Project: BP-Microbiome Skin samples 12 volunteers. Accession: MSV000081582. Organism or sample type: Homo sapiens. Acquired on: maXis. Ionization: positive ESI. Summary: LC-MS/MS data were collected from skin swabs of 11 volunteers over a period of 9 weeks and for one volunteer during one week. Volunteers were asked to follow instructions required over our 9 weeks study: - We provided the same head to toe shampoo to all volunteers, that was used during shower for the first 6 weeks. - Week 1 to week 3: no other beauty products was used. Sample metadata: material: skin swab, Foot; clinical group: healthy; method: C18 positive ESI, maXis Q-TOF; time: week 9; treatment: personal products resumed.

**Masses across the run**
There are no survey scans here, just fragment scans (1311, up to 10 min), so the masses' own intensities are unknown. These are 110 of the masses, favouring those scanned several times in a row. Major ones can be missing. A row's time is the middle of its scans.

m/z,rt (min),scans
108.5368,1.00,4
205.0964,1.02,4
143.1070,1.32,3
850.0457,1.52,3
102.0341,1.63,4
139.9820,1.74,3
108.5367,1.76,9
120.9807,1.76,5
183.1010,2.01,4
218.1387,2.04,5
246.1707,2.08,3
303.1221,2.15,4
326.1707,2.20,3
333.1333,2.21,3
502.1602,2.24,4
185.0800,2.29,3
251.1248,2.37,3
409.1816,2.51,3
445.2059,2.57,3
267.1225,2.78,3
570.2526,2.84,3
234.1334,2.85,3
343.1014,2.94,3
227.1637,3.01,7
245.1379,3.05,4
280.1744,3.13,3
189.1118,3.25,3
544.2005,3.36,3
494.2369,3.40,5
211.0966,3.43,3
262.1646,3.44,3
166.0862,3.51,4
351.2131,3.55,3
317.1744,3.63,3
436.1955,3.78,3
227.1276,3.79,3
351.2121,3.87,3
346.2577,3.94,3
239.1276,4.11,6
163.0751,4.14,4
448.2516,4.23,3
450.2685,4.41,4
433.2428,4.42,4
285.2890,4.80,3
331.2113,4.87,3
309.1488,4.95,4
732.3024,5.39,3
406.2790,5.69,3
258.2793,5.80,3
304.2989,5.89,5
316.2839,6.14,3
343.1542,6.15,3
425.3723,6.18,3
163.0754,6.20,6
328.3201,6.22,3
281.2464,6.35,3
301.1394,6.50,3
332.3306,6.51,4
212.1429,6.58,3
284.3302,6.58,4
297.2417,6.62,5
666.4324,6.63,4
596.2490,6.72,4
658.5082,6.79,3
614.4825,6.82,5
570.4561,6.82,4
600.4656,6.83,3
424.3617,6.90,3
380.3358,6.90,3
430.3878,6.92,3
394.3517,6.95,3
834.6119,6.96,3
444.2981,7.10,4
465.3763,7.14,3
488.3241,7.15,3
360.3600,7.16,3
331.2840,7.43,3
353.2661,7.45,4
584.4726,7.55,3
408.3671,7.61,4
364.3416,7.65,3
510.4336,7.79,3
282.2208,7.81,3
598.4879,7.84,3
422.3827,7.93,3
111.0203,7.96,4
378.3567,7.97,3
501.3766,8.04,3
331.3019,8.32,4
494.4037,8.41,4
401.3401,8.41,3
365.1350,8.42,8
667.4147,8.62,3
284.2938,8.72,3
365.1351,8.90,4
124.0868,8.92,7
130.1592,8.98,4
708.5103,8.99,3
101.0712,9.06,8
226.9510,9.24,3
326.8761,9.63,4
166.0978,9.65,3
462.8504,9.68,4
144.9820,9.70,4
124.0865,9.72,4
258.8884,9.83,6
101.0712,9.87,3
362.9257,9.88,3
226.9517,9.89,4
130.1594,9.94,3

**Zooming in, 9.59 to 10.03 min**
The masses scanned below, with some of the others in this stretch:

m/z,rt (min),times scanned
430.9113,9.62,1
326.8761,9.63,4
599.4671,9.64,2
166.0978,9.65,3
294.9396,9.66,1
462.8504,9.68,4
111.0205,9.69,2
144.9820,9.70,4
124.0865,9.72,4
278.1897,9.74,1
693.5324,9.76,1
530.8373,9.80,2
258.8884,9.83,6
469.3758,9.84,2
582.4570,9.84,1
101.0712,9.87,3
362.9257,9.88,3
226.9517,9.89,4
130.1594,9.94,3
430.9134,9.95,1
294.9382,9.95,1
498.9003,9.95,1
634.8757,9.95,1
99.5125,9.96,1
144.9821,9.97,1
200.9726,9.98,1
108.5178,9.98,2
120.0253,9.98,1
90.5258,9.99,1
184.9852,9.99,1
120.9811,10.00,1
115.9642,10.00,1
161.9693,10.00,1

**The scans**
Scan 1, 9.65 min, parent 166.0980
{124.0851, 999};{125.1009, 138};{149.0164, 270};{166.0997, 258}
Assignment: Ion formula probably C8H12N3O+. A better scan would help confirm this. Much of the strong signal is not assigned to this ion.

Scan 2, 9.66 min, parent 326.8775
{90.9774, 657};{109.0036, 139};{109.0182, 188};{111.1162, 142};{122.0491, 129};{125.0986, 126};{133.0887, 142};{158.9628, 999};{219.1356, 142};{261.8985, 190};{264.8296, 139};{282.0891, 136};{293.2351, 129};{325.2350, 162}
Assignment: Likely inorganic or metal-containing ion. A better scan would help confirm this. Confidence 0.78.

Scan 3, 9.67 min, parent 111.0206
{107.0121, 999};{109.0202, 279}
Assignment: Ion formula probably C2H8O3P+. A better scan would help confirm this.

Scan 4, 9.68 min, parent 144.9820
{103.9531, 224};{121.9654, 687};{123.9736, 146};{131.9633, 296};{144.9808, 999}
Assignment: Reads as iron adduct ion (FeC3H7NO2+). Confidence 0.95.

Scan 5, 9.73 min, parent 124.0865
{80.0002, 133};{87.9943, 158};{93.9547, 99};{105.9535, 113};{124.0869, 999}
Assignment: Ion formula probably C6H10N3+. A better scan would help confirm this.

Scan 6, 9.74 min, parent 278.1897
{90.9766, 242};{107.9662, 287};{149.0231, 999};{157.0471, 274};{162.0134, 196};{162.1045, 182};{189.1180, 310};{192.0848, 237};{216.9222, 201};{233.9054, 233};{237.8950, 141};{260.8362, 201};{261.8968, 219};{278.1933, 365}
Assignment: Ion formula probably C20H24N+. A better scan would help confirm this. Much of the strong signal is not assigned to this ion.

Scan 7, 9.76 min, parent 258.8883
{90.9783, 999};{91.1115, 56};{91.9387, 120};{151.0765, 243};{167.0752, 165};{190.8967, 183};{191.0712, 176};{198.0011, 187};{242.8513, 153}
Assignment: Ion formula probably C7H3Cl4O2+. A better scan would help confirm this. Much of the strong signal is not assigned to this ion.

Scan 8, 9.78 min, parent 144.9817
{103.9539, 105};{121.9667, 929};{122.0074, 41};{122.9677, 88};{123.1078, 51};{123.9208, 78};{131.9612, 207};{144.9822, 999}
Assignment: Likely inorganic or metal-containing ion. Confidence 0.80.

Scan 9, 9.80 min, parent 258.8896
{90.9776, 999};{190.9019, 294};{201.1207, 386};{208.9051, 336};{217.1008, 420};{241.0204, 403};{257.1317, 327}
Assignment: Ion formula probably C7H3Cl4O2+. A better scan would help confirm this. Much of the strong signal is not assigned to this ion.

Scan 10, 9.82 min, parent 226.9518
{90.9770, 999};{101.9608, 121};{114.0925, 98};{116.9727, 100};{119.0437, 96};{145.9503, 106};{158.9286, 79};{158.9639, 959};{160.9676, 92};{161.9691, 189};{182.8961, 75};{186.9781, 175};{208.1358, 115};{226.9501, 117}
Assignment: Likely salt cluster ion. Confidence 0.80.

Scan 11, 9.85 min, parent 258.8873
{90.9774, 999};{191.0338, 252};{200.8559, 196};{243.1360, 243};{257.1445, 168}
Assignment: Ion formula probably C7H3Cl4O2+. A better scan would help confirm this. Much of the strong signal is not assigned to this ion.

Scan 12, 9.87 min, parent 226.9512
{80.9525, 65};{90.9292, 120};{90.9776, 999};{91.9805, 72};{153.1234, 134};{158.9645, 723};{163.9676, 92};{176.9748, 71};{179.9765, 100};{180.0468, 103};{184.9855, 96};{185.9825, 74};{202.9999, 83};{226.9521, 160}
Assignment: Likely salt cluster ion. Confidence 0.80.

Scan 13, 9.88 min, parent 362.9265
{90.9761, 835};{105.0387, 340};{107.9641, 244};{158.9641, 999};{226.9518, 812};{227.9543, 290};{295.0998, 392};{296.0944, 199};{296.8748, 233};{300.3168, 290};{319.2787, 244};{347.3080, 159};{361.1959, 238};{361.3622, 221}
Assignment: Likely salt cluster ion. A better scan would help confirm this. Confidence 0.78.

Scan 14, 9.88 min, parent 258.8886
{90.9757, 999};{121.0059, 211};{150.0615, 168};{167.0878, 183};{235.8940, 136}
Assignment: Ion formula probably C7H3Cl4O2+. A better scan would help confirm this. Much of the strong signal is not assigned to this ion.

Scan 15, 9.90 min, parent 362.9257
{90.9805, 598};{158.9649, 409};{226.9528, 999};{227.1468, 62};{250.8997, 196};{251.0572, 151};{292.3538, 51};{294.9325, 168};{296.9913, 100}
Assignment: Likely salt cluster ion. Confidence 0.80.

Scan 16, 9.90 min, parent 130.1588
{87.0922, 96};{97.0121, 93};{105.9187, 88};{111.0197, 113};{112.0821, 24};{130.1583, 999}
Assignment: Ion formula probably C8H20N+. A better scan would help confirm this.

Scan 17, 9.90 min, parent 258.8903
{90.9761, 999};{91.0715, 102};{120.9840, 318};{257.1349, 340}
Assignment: Likely inorganic or metal-containing ion. Confidence 0.80.

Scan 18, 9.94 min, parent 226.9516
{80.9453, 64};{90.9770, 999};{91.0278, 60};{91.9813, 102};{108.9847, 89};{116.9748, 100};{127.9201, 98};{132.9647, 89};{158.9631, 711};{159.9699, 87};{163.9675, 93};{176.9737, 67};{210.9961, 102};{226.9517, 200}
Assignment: Likely salt cluster ion. Confidence 0.80.

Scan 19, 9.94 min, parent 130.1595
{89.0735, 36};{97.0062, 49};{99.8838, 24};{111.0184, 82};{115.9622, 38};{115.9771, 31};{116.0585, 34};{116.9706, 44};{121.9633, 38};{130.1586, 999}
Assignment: Ion formula probably C8H20N+. A better scan would help confirm this.

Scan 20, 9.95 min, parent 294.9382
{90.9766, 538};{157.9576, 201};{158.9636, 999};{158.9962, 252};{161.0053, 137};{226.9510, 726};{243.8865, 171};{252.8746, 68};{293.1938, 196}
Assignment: Likely salt cluster ion. Confidence 0.97.

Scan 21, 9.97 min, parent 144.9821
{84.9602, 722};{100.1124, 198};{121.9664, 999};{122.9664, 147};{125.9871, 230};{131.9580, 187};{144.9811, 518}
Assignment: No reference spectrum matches. No formula scored well. Mass differences fit C2H4O2 to 84.9602.

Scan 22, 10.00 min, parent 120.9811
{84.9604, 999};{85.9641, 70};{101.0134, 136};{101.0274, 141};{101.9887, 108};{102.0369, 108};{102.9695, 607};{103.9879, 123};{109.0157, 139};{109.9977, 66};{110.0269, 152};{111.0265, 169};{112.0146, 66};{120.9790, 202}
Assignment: Likely inorganic or metal-containing ion. Confidence 0.80.

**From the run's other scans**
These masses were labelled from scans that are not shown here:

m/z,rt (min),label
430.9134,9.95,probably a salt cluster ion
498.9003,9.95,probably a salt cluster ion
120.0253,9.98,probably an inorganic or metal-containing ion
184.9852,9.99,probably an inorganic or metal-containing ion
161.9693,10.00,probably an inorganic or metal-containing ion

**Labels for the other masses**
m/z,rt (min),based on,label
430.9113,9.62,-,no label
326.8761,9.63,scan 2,probably an inorganic or metal-containing ion
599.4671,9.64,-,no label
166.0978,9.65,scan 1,tentatively C8H12N3O+ (the spectrum may be mixed)
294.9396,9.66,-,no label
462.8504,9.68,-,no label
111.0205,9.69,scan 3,tentatively C2H8O3P+
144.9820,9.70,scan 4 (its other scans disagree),probably an iron adduct ion
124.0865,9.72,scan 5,tentatively C6H10N3+
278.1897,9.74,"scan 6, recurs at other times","tentatively C20H24N+ (the spectrum may be mixed) (perhaps background, or a peak's tail)"
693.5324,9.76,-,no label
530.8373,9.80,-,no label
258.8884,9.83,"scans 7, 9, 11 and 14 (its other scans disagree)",tentatively C7H3Cl4O2+ (the spectrum may be mixed)
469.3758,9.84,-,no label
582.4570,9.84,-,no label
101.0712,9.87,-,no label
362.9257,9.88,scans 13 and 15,probably a salt cluster ion
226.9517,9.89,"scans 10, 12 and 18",probably a salt cluster ion
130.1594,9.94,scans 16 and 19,tentatively C8H20N+
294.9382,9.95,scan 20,probably a salt cluster ion
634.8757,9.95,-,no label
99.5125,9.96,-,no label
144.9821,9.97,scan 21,no label
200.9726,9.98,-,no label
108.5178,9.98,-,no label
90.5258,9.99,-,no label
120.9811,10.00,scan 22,probably an inorganic or metal-containing ion
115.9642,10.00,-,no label